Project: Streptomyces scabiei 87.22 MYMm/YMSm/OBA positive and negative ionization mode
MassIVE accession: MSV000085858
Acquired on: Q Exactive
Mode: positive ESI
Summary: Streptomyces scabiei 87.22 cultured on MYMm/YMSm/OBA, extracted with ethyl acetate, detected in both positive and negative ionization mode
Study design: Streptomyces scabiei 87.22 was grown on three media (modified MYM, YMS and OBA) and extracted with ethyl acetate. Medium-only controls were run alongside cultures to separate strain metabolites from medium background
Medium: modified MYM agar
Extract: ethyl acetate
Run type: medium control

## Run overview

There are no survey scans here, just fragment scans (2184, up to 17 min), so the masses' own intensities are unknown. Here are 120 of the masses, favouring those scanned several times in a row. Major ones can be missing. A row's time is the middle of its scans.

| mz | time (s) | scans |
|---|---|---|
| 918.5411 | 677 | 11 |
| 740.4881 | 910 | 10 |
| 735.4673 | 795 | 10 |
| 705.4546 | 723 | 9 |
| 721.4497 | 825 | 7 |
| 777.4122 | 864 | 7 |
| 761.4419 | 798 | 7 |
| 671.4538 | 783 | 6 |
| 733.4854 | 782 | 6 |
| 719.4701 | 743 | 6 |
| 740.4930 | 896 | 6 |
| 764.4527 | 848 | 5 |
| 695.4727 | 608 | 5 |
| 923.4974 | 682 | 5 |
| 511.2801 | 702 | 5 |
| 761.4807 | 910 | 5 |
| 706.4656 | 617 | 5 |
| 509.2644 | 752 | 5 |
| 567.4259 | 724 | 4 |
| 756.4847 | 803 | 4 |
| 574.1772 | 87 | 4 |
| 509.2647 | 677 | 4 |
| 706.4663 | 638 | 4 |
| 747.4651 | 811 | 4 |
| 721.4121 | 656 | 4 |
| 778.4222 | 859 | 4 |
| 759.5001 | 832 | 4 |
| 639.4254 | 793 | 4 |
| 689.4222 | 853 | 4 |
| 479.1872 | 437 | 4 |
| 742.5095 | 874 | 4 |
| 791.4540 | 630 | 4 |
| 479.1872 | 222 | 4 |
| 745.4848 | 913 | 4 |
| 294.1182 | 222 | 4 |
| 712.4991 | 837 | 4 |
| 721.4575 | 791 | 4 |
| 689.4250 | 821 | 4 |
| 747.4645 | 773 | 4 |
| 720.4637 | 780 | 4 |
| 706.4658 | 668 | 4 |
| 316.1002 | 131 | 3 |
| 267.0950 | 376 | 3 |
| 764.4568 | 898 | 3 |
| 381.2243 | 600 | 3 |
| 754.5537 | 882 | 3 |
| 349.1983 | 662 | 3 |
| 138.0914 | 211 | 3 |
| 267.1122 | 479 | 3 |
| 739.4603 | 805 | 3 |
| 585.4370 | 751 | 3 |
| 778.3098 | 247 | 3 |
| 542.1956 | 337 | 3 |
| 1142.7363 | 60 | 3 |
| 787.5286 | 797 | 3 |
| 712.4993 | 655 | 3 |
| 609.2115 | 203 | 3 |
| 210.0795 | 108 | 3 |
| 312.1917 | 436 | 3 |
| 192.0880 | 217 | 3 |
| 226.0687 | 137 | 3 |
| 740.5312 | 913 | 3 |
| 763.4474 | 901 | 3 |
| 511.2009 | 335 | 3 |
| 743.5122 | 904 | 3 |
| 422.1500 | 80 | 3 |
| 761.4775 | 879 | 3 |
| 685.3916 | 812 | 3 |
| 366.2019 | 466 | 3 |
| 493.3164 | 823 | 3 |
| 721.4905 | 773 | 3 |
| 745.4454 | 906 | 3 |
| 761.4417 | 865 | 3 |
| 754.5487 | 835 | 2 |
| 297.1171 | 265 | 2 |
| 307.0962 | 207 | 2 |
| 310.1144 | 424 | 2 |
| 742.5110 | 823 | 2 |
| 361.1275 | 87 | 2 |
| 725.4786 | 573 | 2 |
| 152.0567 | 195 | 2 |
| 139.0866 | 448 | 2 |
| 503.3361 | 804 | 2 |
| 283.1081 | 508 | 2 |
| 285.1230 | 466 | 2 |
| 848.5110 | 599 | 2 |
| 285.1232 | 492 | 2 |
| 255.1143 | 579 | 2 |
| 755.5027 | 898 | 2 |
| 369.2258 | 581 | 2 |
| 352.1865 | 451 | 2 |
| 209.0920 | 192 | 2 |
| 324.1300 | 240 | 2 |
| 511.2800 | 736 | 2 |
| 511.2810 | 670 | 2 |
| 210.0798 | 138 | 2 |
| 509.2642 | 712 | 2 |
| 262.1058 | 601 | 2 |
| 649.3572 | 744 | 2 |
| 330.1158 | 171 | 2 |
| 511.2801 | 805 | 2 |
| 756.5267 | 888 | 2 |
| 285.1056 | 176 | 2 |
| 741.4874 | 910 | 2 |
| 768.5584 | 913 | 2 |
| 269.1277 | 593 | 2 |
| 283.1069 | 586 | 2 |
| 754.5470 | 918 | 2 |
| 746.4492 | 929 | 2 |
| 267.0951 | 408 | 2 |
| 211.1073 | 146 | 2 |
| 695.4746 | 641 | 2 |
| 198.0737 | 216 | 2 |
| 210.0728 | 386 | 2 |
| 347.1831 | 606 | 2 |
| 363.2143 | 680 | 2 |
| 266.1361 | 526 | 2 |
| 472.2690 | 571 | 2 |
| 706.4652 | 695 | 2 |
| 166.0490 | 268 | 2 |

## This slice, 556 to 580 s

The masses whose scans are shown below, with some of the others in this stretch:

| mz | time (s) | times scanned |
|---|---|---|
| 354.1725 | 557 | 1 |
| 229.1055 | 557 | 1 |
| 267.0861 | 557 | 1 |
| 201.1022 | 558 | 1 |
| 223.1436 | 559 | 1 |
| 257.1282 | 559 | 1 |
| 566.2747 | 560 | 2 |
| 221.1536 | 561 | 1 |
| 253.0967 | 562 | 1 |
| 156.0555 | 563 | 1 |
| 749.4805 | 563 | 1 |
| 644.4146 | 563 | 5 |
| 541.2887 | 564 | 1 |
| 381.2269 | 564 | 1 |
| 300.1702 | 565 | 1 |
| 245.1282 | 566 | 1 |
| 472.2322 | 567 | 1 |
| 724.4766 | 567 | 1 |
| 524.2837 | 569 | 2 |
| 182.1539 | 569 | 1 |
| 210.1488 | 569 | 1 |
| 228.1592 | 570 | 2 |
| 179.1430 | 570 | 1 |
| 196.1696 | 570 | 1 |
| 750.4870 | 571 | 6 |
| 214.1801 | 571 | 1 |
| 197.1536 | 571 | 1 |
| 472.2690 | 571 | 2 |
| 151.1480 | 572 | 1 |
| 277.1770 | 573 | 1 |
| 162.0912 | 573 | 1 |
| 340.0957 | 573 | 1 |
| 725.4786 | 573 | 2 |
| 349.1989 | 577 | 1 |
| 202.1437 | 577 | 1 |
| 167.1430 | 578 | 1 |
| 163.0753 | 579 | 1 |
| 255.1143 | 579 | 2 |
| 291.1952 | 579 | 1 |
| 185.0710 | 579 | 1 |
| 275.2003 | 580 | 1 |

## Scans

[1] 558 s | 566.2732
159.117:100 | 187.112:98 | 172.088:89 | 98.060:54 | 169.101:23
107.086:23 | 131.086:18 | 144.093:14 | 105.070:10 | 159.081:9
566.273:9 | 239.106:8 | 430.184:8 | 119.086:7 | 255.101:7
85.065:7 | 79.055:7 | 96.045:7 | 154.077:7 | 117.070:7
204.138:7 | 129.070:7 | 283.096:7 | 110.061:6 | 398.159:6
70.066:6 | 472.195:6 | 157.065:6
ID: By mass alone: 169.101 C13H13+, 159.117 C12H15+, 131.086 C10H11+, 129.070 C10H9+, 119.086 C9H11+, 117.070 C9H9+, 110.061 C6H8NO+, 107.086 C8H11+, 105.070 C8H9+, 98.060 C5H8NO+, 96.045 C5H6NO+, 85.065 C5H9O+. Formula: undetermined. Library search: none.

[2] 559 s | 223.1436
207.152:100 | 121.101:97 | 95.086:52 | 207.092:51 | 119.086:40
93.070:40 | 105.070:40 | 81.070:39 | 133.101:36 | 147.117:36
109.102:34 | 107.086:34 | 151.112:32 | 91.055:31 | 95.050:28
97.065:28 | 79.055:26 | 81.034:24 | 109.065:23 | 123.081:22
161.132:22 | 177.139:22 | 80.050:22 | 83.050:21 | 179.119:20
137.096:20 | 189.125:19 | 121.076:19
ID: Tentative composition C12H19N2O2+. This scan alone may not settle the call.
Assigned peaks:
179.119: C10H15N2O+ loss of C2H4O
177.139: C11H17N2+ loss of CH2O2
151.112: C10H15O+ loss of C2H4N2O
147.117: C11H15+ loss of CH4N2O2
137.096: C9H13O+ loss of C3H6N2O
133.101: C10H13+ loss of C2H6N2O2
123.081: C8H11O+
121.101: C9H13+
121.076: C7H9N2+
119.086: C9H11+
109.102: C8H13+
109.065: C7H9O+
107.086: C8H11+
105.070: C8H9+
97.065: C6H9O+
95.086: C7H11+
95.050: C6H7O+
93.070: C7H9+
91.055: C7H7+
83.050: C5H7O+
81.070: C6H9+
81.034: C5H5O+
80.050: C5H6N+
79.055: C6H7+

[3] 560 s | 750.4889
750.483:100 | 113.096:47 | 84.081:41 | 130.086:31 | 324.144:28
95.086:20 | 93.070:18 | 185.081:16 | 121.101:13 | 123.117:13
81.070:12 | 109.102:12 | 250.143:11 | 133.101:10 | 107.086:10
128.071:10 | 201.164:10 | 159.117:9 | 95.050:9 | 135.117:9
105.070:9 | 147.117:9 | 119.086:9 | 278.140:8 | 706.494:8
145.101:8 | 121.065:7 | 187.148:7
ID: By mass alone: 159.117 C12H15+, 147.117 C11H15+, 135.117 C10H15+, 133.101 C10H13+, 130.086 C6H12NO2+, 128.071 C6H10NO2+, 123.117 C9H15+, 121.101 C9H13+, 121.065 C8H9O+, 119.086 C9H11+, 113.096 C7H13O+, 109.102 C8H13+, 107.086 C8H11+, 105.070 C8H9+, 95.086 C7H11+, 95.050 C6H7O+, 93.070 C7H9+, 84.081 C5H10N+, 81.070 C6H9+. Commonly read as 84.081 (lysine or pipecolate immonium), though other structures fit. Formula: undetermined. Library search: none.

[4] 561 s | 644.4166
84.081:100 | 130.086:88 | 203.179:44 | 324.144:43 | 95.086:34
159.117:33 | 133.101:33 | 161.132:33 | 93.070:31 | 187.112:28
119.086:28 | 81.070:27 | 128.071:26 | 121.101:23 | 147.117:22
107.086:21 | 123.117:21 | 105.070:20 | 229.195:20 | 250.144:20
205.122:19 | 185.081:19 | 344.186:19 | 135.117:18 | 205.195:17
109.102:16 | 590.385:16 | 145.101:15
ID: Composition C37H58NO8+; not identified further.
Assigned peaks:
590.385: C37H52NO5+ loss of 3 H2O
344.186: C20H26NO4+
324.144: C16H22NO6+
250.144: C14H20NO3+
229.195: C17H25+
205.195: C15H25+
205.122: C13H17O2+
203.179: C15H23+
187.112: C13H15O+
185.081: C9H13O4+
161.132: C12H17+
159.117: C12H15+
147.117: C11H15+
145.101: C11H13+
135.117: C10H15+
133.101: C10H13+
130.086: C6H12NO2+
128.071: C6H10NO2+
123.117: C9H15+
121.101: C9H13+
119.086: C9H11+
109.102: C8H13+
107.086: C8H11+
105.070: C8H9+
95.086: C7H11+
93.070: C7H9+
84.081: C5H10N+
81.070: C6H9+

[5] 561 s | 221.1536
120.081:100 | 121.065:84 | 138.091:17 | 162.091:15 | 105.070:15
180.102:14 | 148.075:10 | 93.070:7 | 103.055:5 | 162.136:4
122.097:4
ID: By mass alone: 162.091 C10H12NO+, 148.075 C9H10NO+, 121.065 C8H9O+, 105.070 C8H9+, 93.070 C7H9+. Formula: undetermined. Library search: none.

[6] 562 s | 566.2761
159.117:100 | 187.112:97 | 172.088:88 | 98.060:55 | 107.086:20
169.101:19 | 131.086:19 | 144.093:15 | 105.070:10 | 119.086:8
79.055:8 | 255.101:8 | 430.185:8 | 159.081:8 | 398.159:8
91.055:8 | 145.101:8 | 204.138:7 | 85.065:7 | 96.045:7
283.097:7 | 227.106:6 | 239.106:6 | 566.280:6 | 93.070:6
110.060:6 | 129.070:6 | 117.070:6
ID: By mass alone: 169.101 C13H13+, 159.117 C12H15+, 145.101 C11H13+, 131.086 C10H11+, 129.070 C10H9+, 119.086 C9H11+, 117.070 C9H9+, 110.060 C6H8NO+, 107.086 C8H11+, 105.070 C8H9+, 98.060 C5H8NO+, 96.045 C5H6NO+, 93.070 C7H9+, 91.055 C7H7+, 85.065 C5H9O+, 79.055 C6H7+. Candidate ion formulas, none certain: C32H40NO8+ 0.11. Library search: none.

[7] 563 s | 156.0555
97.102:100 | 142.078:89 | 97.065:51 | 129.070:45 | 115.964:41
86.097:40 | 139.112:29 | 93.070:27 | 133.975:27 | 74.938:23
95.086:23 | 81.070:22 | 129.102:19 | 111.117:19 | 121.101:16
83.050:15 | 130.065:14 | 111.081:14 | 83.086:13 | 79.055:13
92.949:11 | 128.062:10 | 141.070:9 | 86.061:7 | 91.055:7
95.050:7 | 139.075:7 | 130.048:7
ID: By mass alone: 95.050 C6H7O+, 93.070 C7H9+, 91.055 C7H7+, 83.050 C5H7O+, 79.055 C6H7+. Formula: undetermined. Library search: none.

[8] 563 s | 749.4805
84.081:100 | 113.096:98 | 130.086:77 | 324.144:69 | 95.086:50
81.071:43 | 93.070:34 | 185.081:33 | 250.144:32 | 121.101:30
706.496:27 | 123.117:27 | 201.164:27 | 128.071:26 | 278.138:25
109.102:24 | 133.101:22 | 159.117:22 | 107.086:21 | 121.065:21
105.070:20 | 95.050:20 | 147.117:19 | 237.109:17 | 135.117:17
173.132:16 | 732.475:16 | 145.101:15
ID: By mass alone: 173.132 C13H17+, 159.117 C12H15+, 147.117 C11H15+, 135.117 C10H15+, 133.101 C10H13+, 130.086 C6H12NO2+, 128.071 C6H10NO2+, 123.117 C9H15+, 121.101 C9H13+, 121.065 C8H9O+, 113.096 C7H13O+, 109.102 C8H13+, 107.086 C8H11+, 105.070 C8H9+, 95.086 C7H11+, 93.070 C7H9+, 84.081 C5H10N+. Commonly read as 84.081 (lysine or pipecolate immonium), though other structures fit. Formula: undetermined. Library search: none.

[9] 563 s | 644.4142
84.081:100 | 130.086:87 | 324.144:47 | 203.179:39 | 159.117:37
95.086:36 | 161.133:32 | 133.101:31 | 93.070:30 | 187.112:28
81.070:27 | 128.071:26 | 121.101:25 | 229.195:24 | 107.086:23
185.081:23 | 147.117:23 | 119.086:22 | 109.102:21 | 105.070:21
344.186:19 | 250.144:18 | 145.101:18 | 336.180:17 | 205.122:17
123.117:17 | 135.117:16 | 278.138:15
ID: Composition C37H58NO8+; not identified further.
Assigned peaks:
344.186: C20H26NO4+
336.180: C18H26NO5+
324.144: C16H22NO6+
278.138: C15H20NO4+
250.144: C14H20NO3+
229.195: C17H25+
205.122: C13H17O2+
203.179: C15H23+
187.112: C13H15O+
185.081: C9H13O4+
161.133: C12H17+
159.117: C12H15+
147.117: C11H15+
145.101: C11H13+
135.117: C10H15+
133.101: C10H13+
130.086: C6H12NO2+
128.071: C6H10NO2+
123.117: C9H15+
121.101: C9H13+
119.086: C9H11+
109.102: C8H13+
107.086: C8H11+
105.070: C8H9+
95.086: C7H11+
93.070: C7H9+
84.081: C5H10N+
81.070: C6H9+

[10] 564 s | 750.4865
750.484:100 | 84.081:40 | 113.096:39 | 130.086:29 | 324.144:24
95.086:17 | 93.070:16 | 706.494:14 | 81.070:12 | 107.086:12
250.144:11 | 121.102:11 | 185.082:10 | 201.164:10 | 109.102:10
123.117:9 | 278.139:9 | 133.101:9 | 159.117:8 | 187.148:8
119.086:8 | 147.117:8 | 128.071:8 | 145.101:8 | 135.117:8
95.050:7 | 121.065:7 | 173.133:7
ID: Candidate ion formulas, none certain: C38H69N3NaO10+ 0.65; C45H69NO6P+ 0.35. The first would be C38H69N3O10 as [M+Na]+. If C38H69N3NaO10+: peaks explained: 324.144 C16H22NO6+, 278.139 C15H20NO4+, 250.144 C14H20NO3+, 201.164 C15H21+, 187.148 C14H19+, 185.082 C9H13O4+, 173.133 C13H17+, 159.117 C12H15+, 147.117 C11H15+, 145.101 C11H13+, 135.117 C10H15+, 133.101 C10H13+, 130.086 C6H12NO2+, 128.071 C6H10NO2+, 123.117 C9H15+, 121.102 C9H13+, 121.065 C8H9O+, 119.086 C9H11+, 113.096 C7H13O+, 109.102 C8H13+, 107.086 C8H11+, 95.086 C7H11+, 95.050 C6H7O+, 93.070 C7H9+, 84.081 C5H10N+, 81.070 C6H9+. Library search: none.

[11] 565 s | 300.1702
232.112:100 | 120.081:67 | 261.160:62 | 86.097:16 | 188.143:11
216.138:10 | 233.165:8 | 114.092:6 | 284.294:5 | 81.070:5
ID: Candidate ion formulas, none certain: C17H22N3O2+ 0.51. The first would be C17H21N3O2 as [M+H]+. If C17H22N3O2+: fragment formulas: 261.160 C15H21N2O2+, 233.165 C14H21N2O+, 216.138 C14H18NO+, 188.143 C13H18N+, 120.081 C8H10N+, 114.092 C6H12NO+, 86.097 C5H12N+, 81.070 C6H9+. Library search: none.

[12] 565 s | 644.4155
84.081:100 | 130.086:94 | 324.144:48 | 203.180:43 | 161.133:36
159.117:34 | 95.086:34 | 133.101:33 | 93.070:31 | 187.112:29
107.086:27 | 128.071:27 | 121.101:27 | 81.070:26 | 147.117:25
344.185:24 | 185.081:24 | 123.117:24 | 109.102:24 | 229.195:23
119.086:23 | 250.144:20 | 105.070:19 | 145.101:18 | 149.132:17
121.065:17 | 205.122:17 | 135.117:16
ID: Composition C37H58NO8+; not identified further.
Assigned peaks:
344.185: C20H26NO4+
324.144: C16H22NO6+
250.144: C14H20NO3+
229.195: C17H25+
205.122: C13H17O2+
203.180: C15H23+
187.112: C13H15O+
185.081: C9H13O4+
161.133: C12H17+
159.117: C12H15+
149.132: C11H17+
147.117: C11H15+
145.101: C11H13+
135.117: C10H15+
133.101: C10H13+
130.086: C6H12NO2+
128.071: C6H10NO2+
123.117: C9H15+
121.101: C9H13+
121.065: C8H9O+
119.086: C9H11+
109.102: C8H13+
107.086: C8H11+
105.070: C8H9+
95.086: C7H11+
93.070: C7H9+
84.081: C5H10N+
81.070: C6H9+

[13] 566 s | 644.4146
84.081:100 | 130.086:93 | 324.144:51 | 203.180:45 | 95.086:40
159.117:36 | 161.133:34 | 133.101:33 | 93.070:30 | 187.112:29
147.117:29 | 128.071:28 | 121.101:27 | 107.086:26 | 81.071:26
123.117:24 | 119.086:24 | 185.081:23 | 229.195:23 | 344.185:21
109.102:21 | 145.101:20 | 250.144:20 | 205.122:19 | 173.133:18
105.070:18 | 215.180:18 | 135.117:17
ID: Composition C37H58NO8+; not identified further.
Assigned peaks:
324.144: C16H22NO6+
250.144: C14H20NO3+
229.195: C17H25+
215.180: C16H23+
205.122: C13H17O2+
203.180: C15H23+
187.112: C13H15O+
185.081: C9H13O4+
173.133: C13H17+
161.133: C12H17+
159.117: C12H15+
147.117: C11H15+
145.101: C11H13+
135.117: C10H15+
133.101: C10H13+
130.086: C6H12NO2+
128.071: C6H10NO2+
123.117: C9H15+
121.101: C9H13+
119.086: C9H11+
109.102: C8H13+
107.086: C8H11+
105.070: C8H9+
95.086: C7H11+
93.070: C7H9+
84.081: C5H10N+
81.071: C6H9+

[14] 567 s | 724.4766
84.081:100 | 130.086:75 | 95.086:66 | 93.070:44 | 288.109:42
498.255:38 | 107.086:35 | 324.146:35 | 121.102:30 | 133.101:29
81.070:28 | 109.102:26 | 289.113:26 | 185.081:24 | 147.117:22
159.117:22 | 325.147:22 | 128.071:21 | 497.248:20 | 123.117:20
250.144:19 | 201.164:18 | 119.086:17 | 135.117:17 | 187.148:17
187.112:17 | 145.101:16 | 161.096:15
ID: By mass alone: 159.117 C12H15+, 147.117 C11H15+, 145.101 C11H13+, 135.117 C10H15+, 133.101 C10H13+, 130.086 C6H12NO2+, 128.071 C6H10NO2+, 123.117 C9H15+, 121.102 C9H13+, 119.086 C9H11+, 109.102 C8H13+, 107.086 C8H11+, 95.086 C7H11+, 93.070 C7H9+, 84.081 C5H10N+, 81.070 C6H9+. Commonly read as 84.081 (lysine or pipecolate immonium), though other structures fit. Candidate ion formulas, none certain: C36H71NO11P+ 0.16. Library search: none.

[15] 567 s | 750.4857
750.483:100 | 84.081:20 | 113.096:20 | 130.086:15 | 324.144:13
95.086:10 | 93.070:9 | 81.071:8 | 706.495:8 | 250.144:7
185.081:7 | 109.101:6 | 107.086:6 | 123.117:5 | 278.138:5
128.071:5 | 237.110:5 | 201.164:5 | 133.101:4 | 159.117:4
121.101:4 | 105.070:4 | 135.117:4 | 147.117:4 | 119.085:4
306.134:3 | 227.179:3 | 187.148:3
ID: By mass alone: 159.117 C12H15+, 147.117 C11H15+, 135.117 C10H15+, 133.101 C10H13+, 130.086 C6H12NO2+, 128.071 C6H10NO2+, 123.117 C9H15+, 121.101 C9H13+, 119.085 C9H11+, 113.096 C7H13O+, 109.101 C8H13+, 107.086 C8H11+, 105.070 C8H9+, 95.086 C7H11+, 93.070 C7H9+, 84.081 C5H10N+. Commonly read as 84.081 (lysine or pipecolate immonium), though other structures fit. Formula: undetermined. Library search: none.

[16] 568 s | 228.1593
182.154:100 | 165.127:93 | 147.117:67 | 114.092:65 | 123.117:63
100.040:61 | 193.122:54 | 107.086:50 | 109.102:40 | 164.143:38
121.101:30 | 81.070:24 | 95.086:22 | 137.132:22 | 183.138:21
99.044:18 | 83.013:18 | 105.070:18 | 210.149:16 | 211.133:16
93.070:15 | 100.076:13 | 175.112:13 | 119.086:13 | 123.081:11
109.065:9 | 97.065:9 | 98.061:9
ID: Composition C12H22NO3+; not identified further.
Assigned peaks:
211.133: C12H19O3+ loss of NH3
210.149: C12H20NO2+ loss of H2O
193.122: C12H17O2+ loss of H2O + NH3
183.138: C11H19O2+ loss of CH3NO
182.154: C11H20NO+ loss of CH2O2
175.112: C12H15O+ loss of 2 H2O + NH3
165.127: C11H17O+ loss of CH5NO2
164.143: C11H18N+ loss of CH2O2 + H2O
147.117: C11H15+
137.132: C10H17+ loss of C2H5NO3
123.117: C9H15+
123.081: C8H11O+
121.101: C9H13+
119.086: C9H11+
114.092: C6H12NO+
109.102: C8H13+
109.065: C7H9O+
107.086: C8H11+
105.070: C8H9+
100.076: C5H10NO+
100.040: C4H6NO2+
99.044: C5H7O2+
98.061: C5H8NO+
97.065: C6H9O+
95.086: C7H11+
93.070: C7H9+
83.013: C4H3O2+
81.070: C6H9+

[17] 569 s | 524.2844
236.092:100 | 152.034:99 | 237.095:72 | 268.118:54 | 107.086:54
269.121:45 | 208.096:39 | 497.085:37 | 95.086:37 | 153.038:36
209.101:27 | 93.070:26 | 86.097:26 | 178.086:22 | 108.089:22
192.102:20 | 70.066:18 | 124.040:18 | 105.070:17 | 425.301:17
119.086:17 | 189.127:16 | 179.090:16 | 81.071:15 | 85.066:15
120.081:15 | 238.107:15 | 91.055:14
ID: Composition C27H42NO9+; not identified further.
Assigned peaks:
268.118: C13H18NO5+
238.107: C12H16NO4+
236.092: C12H14NO4+
208.096: C11H14NO3+
192.102: C11H14NO2+
189.127: C13H17O+
178.086: C10H12NO2+
152.034: C7H6NO3+
124.040: C6H6NO2+
120.081: C8H10N+
119.086: C9H11+
107.086: C8H11+
105.070: C8H9+
95.086: C7H11+
93.070: C7H9+
91.055: C7H7+
86.097: C5H12N+
85.066: C5H9O+
81.071: C6H9+
70.066: C4H8N+

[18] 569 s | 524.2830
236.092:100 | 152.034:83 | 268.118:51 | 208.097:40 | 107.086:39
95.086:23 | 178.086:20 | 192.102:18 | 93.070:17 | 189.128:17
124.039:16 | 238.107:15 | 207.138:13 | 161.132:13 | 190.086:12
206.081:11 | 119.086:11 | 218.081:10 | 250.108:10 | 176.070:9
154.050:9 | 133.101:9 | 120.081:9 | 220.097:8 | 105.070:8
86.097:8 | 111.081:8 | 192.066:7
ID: By mass alone: 161.132 C12H17+, 154.050 C7H8NO3+, 133.101 C10H13+, 124.039 C6H6NO2+, 120.081 C8H10N+, 119.086 C9H11+, 111.081 C7H11O+, 107.086 C8H11+, 105.070 C8H9+, 95.086 C7H11+, 93.070 C7H9+, 86.097 C5H12N+. Candidate ion formulas, none certain: C25H43NNaO9+ 0.28. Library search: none.

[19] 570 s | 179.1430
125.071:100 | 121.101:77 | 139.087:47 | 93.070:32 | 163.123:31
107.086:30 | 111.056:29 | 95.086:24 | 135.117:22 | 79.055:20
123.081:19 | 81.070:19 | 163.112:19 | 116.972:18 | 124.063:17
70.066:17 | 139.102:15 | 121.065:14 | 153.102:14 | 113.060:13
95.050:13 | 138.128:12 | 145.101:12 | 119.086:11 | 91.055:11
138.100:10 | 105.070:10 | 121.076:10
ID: Precursor loses C4H8 to 123.081. By mass alone: 163.123 C10H15N2+, 163.112 C11H15O+, 138.128 C9H16N+, 135.117 C10H15+, 123.081 C8H11O+, 121.101 C9H13+, 121.076 C7H9N2+, 121.065 C8H9O+, 119.086 C9H11+, 107.086 C8H11+, 105.070 C8H9+, 95.086 C7H11+, 95.050 C6H7O+, 93.070 C7H9+, 91.055 C7H7+, 81.070 C6H9+, 79.055 C6H7+. Formula: undetermined. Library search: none.

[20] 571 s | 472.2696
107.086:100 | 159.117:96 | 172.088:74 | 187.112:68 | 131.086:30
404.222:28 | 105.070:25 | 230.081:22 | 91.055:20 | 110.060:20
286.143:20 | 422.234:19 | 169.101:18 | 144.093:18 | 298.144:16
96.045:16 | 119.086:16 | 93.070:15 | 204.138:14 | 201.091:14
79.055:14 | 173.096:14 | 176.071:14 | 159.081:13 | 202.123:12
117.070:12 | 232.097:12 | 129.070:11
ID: Composition C27H38NO6+; not identified further.
Assigned peaks:
422.234: C26H32NO4+
404.222: C26H30NO3+
298.144: C18H20NO3+
232.097: C13H14NO3+
230.081: C13H12NO3+
204.138: C13H18NO+
202.123: C13H16NO+
201.091: C13H13O2+
187.112: C13H15O+
176.071: C10H10NO2+
173.096: C12H13O+
172.088: C12H12O+•
169.101: C13H13+
159.117: C12H15+
159.081: C11H11O+
144.093: C11H12+•
131.086: C10H11+
129.070: C10H9+
119.086: C9H11+
117.070: C9H9+
110.060: C6H8NO+
107.086: C8H11+
105.070: C8H9+
96.045: C5H6NO+
93.070: C7H9+
91.055: C7H7+
79.055: C6H7+

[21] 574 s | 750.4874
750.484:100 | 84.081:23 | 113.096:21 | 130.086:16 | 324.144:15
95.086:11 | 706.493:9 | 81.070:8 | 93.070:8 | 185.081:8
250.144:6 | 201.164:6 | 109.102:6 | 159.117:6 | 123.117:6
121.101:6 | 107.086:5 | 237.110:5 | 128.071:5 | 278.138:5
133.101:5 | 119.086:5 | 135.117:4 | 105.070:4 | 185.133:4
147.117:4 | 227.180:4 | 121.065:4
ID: By mass alone: 159.117 C12H15+, 147.117 C11H15+, 135.117 C10H15+, 133.101 C10H13+, 130.086 C6H12NO2+, 128.071 C6H10NO2+, 123.117 C9H15+, 121.101 C9H13+, 121.065 C8H9O+, 119.086 C9H11+, 113.096 C7H13O+, 109.102 C8H13+, 107.086 C8H11+, 105.070 C8H9+, 95.086 C7H11+, 93.070 C7H9+, 84.081 C5H10N+, 81.070 C6H9+. Commonly read as 84.081 (lysine or pipecolate immonium), though other structures fit. Formula: undetermined. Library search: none.

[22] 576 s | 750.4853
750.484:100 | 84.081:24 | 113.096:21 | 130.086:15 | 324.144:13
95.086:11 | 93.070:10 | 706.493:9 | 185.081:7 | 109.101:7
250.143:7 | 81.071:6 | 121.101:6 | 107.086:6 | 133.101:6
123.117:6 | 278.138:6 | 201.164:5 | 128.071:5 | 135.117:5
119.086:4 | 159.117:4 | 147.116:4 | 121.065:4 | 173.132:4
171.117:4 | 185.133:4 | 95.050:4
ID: By mass alone: 171.117 C13H15+, 159.117 C12H15+, 135.117 C10H15+, 133.101 C10H13+, 130.086 C6H12NO2+, 128.071 C6H10NO2+, 123.117 C9H15+, 121.101 C9H13+, 121.065 C8H9O+, 119.086 C9H11+, 113.096 C7H13O+, 109.101 C8H13+, 107.086 C8H11+, 95.086 C7H11+, 95.050 C6H7O+, 93.070 C7H9+, 84.081 C5H10N+, 81.071 C6H9+. Commonly read as 84.081 (lysine or pipecolate immonium), though other structures fit. Candidate ion formulas, none certain: C47H64N3O5+ 0.16. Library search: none.

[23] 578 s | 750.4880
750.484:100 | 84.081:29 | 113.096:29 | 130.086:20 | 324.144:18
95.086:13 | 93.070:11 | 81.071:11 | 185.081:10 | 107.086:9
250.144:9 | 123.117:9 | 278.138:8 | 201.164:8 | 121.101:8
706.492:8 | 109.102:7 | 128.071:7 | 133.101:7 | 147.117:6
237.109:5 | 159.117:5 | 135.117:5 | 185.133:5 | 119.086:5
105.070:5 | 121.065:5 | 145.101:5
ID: By mass alone: 159.117 C12H15+, 145.101 C11H13+, 135.117 C10H15+, 133.101 C10H13+, 130.086 C6H12NO2+, 128.071 C6H10NO2+, 123.117 C9H15+, 121.101 C9H13+, 121.065 C8H9O+, 119.086 C9H11+, 113.096 C7H13O+, 109.102 C8H13+, 107.086 C8H11+, 105.070 C8H9+, 95.086 C7H11+, 93.070 C7H9+, 84.081 C5H10N+, 81.071 C6H9+. Commonly read as 84.081 (lysine or pipecolate immonium), though other structures fit. Formula: undetermined. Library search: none.

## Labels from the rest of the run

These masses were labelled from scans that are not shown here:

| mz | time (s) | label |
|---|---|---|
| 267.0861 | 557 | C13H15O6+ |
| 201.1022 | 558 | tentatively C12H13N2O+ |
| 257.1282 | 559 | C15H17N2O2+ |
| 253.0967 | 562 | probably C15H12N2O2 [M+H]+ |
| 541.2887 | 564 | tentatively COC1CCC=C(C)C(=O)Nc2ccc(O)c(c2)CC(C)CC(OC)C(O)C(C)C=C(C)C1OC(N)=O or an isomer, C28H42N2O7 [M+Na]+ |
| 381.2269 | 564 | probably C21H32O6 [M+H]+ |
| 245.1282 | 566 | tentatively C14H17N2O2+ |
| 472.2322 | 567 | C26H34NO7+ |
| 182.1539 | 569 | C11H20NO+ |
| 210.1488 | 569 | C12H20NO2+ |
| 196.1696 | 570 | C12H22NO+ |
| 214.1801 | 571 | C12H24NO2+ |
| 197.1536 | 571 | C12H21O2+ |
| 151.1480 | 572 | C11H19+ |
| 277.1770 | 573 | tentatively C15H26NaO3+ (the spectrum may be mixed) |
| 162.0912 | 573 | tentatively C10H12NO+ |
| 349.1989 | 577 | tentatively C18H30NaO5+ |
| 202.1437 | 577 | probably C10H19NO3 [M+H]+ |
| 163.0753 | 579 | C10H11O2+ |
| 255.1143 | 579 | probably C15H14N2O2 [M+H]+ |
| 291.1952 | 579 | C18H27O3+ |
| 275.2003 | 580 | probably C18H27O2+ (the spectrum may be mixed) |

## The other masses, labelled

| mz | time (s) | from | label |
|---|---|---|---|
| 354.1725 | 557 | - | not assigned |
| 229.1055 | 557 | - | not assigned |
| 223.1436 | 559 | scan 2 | tentatively C12H19N2O2+ |
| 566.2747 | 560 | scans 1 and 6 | not assigned |
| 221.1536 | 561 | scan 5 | not assigned |
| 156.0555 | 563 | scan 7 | not assigned |
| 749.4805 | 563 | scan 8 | not assigned |
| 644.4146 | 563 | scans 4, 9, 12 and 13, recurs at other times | C37H58NO8+ (perhaps background, or a peak's tail) |
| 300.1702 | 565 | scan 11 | not assigned |
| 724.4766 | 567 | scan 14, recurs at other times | not assigned (perhaps background, or a peak's tail) |
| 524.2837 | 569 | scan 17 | C27H42NO9+ |
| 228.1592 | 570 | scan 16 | C12H22NO3+ |
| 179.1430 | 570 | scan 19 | not assigned |
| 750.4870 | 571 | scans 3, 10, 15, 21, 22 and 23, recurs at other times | not assigned (perhaps background, or a peak's tail) |
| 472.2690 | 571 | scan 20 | C27H38NO6+ |
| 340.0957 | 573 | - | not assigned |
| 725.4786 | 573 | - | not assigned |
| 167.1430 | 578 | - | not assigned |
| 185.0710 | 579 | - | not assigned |